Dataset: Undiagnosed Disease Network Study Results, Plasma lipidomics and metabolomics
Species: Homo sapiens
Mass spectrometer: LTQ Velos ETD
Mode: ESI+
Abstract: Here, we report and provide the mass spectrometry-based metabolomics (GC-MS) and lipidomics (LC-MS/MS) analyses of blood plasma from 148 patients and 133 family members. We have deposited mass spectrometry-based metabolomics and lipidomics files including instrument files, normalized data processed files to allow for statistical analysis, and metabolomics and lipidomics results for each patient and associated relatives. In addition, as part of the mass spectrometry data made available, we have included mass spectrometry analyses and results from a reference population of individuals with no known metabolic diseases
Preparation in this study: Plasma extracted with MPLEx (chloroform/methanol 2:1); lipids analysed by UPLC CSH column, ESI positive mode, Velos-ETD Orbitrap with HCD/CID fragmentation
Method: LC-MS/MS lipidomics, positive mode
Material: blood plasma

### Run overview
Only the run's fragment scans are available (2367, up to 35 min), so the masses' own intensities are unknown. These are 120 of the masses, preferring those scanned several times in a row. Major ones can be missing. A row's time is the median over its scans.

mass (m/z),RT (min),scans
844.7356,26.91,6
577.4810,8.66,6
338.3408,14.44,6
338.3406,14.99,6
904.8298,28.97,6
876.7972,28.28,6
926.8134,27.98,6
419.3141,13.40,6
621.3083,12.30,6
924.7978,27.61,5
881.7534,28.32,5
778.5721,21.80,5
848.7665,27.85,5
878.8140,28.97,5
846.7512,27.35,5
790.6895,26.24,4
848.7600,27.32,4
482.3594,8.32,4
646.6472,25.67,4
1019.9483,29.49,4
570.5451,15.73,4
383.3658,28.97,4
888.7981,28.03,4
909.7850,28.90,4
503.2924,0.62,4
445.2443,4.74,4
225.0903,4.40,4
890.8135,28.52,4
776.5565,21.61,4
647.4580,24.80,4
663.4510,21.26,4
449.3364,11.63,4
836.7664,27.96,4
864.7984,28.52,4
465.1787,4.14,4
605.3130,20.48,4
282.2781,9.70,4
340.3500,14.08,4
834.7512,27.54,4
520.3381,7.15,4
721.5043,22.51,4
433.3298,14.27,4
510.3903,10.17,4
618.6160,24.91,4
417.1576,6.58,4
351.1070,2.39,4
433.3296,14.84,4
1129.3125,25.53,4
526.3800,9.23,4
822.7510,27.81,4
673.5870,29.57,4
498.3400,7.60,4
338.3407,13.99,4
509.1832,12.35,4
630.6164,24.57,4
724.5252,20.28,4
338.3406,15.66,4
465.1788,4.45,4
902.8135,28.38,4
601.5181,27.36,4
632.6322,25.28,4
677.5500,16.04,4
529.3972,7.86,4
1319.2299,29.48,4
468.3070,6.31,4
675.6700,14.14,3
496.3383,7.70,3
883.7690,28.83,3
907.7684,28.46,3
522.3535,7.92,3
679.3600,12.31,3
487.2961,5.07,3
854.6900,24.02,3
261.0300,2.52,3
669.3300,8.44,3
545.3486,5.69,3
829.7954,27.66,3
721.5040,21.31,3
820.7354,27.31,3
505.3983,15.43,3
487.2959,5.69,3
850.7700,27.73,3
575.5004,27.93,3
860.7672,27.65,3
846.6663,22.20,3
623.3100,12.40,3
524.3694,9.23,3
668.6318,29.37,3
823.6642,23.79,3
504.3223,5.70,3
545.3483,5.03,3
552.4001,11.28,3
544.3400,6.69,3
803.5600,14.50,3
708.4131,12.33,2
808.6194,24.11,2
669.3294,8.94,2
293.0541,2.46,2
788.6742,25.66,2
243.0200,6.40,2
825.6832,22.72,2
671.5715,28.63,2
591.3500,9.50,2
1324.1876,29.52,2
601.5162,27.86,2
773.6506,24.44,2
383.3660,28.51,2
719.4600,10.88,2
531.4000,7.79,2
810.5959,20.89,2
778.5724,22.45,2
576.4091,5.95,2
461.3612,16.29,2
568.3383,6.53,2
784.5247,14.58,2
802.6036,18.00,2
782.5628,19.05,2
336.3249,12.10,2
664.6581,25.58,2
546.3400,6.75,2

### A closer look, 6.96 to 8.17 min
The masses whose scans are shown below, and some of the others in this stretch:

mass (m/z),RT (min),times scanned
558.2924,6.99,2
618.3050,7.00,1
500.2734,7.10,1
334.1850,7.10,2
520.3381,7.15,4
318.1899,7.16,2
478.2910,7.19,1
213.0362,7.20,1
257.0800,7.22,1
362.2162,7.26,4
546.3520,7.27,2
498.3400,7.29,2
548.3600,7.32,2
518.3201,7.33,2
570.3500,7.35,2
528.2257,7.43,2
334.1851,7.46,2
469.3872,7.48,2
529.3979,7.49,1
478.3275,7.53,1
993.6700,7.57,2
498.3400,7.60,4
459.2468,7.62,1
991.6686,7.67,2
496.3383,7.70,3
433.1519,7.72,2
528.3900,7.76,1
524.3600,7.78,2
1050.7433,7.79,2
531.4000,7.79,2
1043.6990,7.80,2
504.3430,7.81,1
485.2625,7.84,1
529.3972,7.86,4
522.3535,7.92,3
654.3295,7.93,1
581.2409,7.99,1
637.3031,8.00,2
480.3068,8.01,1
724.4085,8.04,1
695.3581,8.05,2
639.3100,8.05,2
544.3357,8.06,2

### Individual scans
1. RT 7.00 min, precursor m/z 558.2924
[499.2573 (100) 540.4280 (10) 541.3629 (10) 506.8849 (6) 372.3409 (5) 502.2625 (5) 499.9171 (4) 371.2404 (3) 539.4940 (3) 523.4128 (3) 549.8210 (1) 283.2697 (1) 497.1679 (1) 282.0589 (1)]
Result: Formula candidates: C24H48NO11S+ 0.20.

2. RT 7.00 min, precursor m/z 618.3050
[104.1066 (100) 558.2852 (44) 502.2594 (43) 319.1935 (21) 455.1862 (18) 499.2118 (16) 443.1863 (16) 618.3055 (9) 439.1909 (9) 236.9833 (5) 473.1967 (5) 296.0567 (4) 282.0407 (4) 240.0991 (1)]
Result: Precursor loses C2H4O2 to 558.2852. Low-mass fragments fit 104.1066 C5H14NO+. Commonly read as 104.1066 (choline), though other structures fit.

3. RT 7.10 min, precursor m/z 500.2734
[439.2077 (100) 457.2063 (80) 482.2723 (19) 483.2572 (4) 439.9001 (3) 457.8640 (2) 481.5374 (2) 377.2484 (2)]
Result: Lipid LPE 18:2 (C23H44NO7P, [M+Na]+); chains and positions are not fixed. This scan alone may not settle the call. (p = 0.92)

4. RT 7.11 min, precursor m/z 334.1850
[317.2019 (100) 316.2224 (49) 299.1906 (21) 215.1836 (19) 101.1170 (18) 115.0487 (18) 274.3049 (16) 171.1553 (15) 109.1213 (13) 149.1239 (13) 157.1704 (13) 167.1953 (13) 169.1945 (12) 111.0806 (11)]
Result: Ion formula probably C15H28NO7+. This scan alone may not settle the call.

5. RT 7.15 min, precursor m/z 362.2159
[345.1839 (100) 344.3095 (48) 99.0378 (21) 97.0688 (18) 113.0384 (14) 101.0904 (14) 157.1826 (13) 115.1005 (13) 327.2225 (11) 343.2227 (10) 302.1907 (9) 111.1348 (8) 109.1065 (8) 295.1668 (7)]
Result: The ion is C17H32NO7+. This scan alone may not settle the call.

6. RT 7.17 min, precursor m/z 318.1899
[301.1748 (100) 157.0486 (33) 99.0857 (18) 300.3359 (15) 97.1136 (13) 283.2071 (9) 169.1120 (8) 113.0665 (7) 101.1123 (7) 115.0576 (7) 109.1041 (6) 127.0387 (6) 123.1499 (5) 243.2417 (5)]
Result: The ion is C15H28NO6+. This scan alone may not settle the call. Much of the strong signal is not assigned to this ion.

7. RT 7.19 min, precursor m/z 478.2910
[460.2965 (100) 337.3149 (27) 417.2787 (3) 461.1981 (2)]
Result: The ion is C23H45NO7P+. This scan alone may not settle the call. Much of the strong signal is not assigned to this ion.

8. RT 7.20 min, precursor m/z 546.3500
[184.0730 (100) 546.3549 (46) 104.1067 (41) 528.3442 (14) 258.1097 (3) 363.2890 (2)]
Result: Probably LPC 20:3, C28H52NO7P, as [M+H]+. (p = 0.71).
Peaks: 546.3549 = precursor; 528.3442 = C28H51NO6P+ (loss of H2O); 184.0730 = C5H15NO4P+; 104.1067 = C5H14NO+

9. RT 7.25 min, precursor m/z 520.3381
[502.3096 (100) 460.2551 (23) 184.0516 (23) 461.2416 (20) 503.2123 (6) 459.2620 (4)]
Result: The ion is C26H51NO7P+. This scan alone may not settle the call.

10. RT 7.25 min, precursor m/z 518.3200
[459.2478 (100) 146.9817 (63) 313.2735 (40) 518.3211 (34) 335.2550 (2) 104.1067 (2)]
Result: Tentatively the lipid LPC 16:0 (C24H50NO7P, [M+Na]+). (p = 0.64).
Peaks: 518.3211 = precursor; 459.2478 = C21H41NaO7P+ (loss of C3H9N); 313.2735 = C19H37O3+; 146.9817 = C2H5NaO4P+

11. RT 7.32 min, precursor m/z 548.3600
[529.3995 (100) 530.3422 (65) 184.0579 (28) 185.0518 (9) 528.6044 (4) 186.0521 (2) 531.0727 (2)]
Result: The ion is C28H53NO7P+. The selected precursor is its M+2 isotope peak.

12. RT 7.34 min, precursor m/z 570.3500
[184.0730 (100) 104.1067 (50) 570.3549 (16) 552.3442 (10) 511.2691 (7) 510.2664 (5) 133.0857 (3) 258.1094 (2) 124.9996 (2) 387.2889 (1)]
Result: Lipid LPC 22:5 (C30H52NO7P, [M+H]+); chains and positions are not fixed. (p = 0.91).
Peaks: 570.3549 = precursor; 552.3442 = C30H51NO6P+ (loss of H2O); 184.0730 = C5H15NO4P+; 104.1067 = C5H14NO+

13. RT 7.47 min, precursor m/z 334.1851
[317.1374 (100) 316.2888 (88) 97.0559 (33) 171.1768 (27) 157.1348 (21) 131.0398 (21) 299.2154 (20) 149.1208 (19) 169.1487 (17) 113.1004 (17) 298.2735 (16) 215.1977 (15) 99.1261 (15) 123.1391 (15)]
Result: The ion is C15H28NO7+. This scan alone may not settle the call.

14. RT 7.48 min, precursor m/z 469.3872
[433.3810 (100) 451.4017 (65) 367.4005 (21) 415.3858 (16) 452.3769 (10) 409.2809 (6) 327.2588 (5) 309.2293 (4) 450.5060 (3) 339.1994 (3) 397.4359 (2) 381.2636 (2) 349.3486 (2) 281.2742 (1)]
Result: Ion formula probably C28H53O5+. This scan alone may not settle the call. Much of the strong signal is not assigned to this ion.

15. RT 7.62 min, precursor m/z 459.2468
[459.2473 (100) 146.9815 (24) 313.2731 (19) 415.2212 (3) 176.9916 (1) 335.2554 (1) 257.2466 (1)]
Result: Tentatively C=COP(=O)(O)OCC(O)COC(=O)CCCCCCCCCCCCCCC or a related isomer (C21H41O7P, [M+Na]+). (p = 0.51). Likely class: Glycerophospholipids.
Ranked candidates for C21H41O7P [M+Na]+: C=COP(=O)(O)OCC(O)COC(=O)CCCCCCCCCCCCCCC (25%); CCCCCCCCCCCCCCCC(=O)OCC(O)COP1(=O)OCCO1 (in silico) (10%); other (65%)
Peaks: 459.2473 = precursor; 415.2212 = C19H37NaO6P+ (loss of C2H4O); 313.2731 = C19H37O3+ (loss of C2H4NaO4P); 146.9815 = C2H5NaO4P+

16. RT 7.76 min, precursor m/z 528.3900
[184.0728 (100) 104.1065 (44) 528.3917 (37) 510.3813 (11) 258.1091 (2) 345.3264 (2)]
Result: Precursor loses H2O to 510.3813. Low-mass fragments fit 104.1065 C5H14NO+. Commonly read as 104.1065 (choline), though other structures fit.

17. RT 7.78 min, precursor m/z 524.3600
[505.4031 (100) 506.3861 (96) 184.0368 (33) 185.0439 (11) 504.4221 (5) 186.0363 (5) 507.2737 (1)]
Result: Ion formula probably C26H53NO7P+. The selected precursor is its M+2 isotope peak.

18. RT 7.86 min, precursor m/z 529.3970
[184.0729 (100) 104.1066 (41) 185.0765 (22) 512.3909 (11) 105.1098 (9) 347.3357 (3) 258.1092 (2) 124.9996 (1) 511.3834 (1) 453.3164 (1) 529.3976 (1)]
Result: Formula candidates: C25H58N2O7P+ 0.10. Low-mass fragments fit 104.1066 C5H14NO+. Commonly read as 104.1066 (choline), though other structures fit.

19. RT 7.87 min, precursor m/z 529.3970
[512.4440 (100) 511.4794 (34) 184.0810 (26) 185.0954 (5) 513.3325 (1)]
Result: Ion formula probably C32H53N2O4+. This scan alone may not settle the call. Much of the strong signal is not assigned to this ion.

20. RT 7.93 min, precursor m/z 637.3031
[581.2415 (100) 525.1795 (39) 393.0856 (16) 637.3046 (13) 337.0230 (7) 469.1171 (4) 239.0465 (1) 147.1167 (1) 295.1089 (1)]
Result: Ion formula probably C33H51O8P2+. This ion alone may not settle the call. (p = 0.69).
Peaks: 637.3046 = precursor; 581.2415 = C29H43O8P2+ (loss of C4H8); 525.1795 = C25H35O8P2+ (loss of C8H16); 469.1171 = C21H27O8P2+ (loss of C12H24); 393.0856 = C15H23O8P2+; 337.0230 = C11H15O8P2+

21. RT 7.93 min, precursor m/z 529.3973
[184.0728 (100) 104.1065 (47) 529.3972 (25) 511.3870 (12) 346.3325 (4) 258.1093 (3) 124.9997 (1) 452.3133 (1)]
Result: Formula candidates: C32H53N2O4+ 0.77; C25H58N2O7P+ 0.21. Top candidate: [M+H]+ of C32H52N2O4. Under C32H53N2O4+: fragments: 511.3870 C32H51N2O3+, 104.1065 C5H14NO+. Precursor loses H2O to 511.3870.

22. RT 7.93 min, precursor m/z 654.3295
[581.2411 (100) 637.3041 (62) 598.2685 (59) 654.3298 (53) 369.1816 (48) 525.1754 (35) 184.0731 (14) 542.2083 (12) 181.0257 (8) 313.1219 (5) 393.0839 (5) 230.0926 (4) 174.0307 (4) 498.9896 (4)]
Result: Ion formula probably C33H54NO8P2+. This scan alone may not settle the call. (p = 0.79).
Peaks: 654.3298 = precursor; 637.3041 = C33H51O8P2+ (loss of NH3); 598.2685 = C29H46NO8P2+ (loss of C4H8); 581.2411 = C29H43O8P2+ (loss of C4H11N); 393.0839 = C15H23O8P2+; 369.1816 = C19H30O5P+; 313.1219 = C22H17O2+; 230.0926 = C10H17NO3P+; 184.0731 = C5H15NO4P+; 181.0257 = C5H10O5P+

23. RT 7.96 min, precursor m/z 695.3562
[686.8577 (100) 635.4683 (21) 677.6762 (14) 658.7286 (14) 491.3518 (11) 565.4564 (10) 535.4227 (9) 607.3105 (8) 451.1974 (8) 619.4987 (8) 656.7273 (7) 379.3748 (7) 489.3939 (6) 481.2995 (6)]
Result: Ion formula probably C35H57N2O8P2+. This ion alone may not settle the call.

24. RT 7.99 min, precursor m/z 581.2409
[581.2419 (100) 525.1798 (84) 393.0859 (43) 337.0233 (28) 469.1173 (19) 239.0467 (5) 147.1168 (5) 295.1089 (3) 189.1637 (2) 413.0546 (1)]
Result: Formula candidates: C30H37N4O6S+ 0.08. Precursor loses C4H8 to 525.1798. Low-mass fragments fit 147.1168 C11H15+.

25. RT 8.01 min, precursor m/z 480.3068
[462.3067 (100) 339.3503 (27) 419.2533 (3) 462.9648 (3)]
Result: Ion formula probably C23H47NO7P+. Much of the strong signal is not assigned to this ion.

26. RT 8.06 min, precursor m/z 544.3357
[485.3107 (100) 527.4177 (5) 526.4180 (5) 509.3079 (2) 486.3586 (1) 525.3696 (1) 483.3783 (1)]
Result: The ion is C26H52NNaO7P+. This scan alone may not settle the call. Much of the strong signal is not assigned to this ion.

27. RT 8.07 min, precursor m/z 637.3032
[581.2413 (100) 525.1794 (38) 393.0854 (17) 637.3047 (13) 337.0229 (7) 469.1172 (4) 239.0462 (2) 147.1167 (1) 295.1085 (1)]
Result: Ion formula probably C33H51O8P2+. This ion alone may not settle the call. (p = 0.66).
Peaks: 637.3047 = precursor; 581.2413 = C29H43O8P2+ (loss of C4H8); 525.1794 = C25H35O8P2+ (loss of C8H16); 469.1172 = C21H27O8P2+ (loss of C12H24); 393.0854 = C15H23O8P2+; 337.0229 = C11H15O8P2+

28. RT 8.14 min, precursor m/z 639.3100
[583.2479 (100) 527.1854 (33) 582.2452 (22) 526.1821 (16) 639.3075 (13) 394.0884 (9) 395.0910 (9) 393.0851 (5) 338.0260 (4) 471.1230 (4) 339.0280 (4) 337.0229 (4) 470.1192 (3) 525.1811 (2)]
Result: Formula candidates: C31H47N2O12+ 0.18. Precursor loses C4H8 to 583.2479.

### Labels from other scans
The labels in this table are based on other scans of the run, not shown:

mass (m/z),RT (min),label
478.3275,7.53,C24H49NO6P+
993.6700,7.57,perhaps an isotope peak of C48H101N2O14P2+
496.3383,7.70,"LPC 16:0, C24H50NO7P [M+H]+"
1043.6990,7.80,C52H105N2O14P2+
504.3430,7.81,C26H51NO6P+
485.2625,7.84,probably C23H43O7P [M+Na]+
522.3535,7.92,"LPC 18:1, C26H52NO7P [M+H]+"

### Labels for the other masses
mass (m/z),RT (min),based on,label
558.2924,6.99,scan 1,unassigned
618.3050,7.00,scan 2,unassigned
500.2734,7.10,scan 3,"likely LPE 18:2, C23H44NO7P [M+Na]+"
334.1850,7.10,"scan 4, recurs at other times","tentatively C15H28NO7+ (perhaps background, or a peak's tail)"
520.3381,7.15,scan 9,probably C26H51NO7P+
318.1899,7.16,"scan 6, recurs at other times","probably C15H28NO6+ (the spectrum may be mixed) (perhaps background, or a peak's tail)"
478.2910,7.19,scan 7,probably C23H45NO7P+ (the spectrum may be mixed)
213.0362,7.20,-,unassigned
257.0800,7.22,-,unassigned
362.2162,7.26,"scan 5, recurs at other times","probably C17H32NO7+ (perhaps background, or a peak's tail)"
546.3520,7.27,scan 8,"likely LPC 20:3, C28H52NO7P [M+H]+"
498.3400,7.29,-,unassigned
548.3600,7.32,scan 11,perhaps an isotope peak of C28H53NO7P+
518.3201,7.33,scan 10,"tentatively LPC 16:0, C24H50NO7P [M+Na]+"
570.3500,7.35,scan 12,"LPC 22:5, C30H52NO7P [M+H]+"
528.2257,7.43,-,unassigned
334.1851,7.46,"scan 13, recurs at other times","probably C15H28NO7+ (perhaps background, or a peak's tail)"
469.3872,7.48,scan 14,tentatively C28H53O5+ (the spectrum may be mixed)
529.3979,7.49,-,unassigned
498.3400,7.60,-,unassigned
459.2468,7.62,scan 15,"tentatively C=COP(=O)(O)OCC(O)COC(=O)CCCCCCCCCCCCCCC or an isomer, C21H41O7P [M+Na]+"
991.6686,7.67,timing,probably [2M+H]+ of the molecule that gives 496.3383 (LPC 16:0)
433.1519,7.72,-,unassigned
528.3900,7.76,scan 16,unassigned
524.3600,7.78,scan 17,perhaps an isotope peak of C26H53NO7P+
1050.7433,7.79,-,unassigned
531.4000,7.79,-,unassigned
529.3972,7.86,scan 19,tentatively C32H53N2O4+ (the spectrum may be mixed)
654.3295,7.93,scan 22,tentatively C33H54NO8P2+
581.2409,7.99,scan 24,unassigned
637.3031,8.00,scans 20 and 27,tentatively C33H51O8P2+
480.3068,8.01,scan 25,tentatively C23H47NO7P+ (the spectrum may be mixed)
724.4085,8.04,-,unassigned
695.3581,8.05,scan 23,tentatively C35H57N2O8P2+
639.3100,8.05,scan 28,unassigned
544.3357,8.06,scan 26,probably C26H52NNaO7P+ (the spectrum may be mixed)

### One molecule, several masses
- At 7.70 min, 2 masses probably come from one molecule, LPC 16:0 (C24H50NO7P): 496.3383 [M+H]+ and 991.6686 [2M+H]+.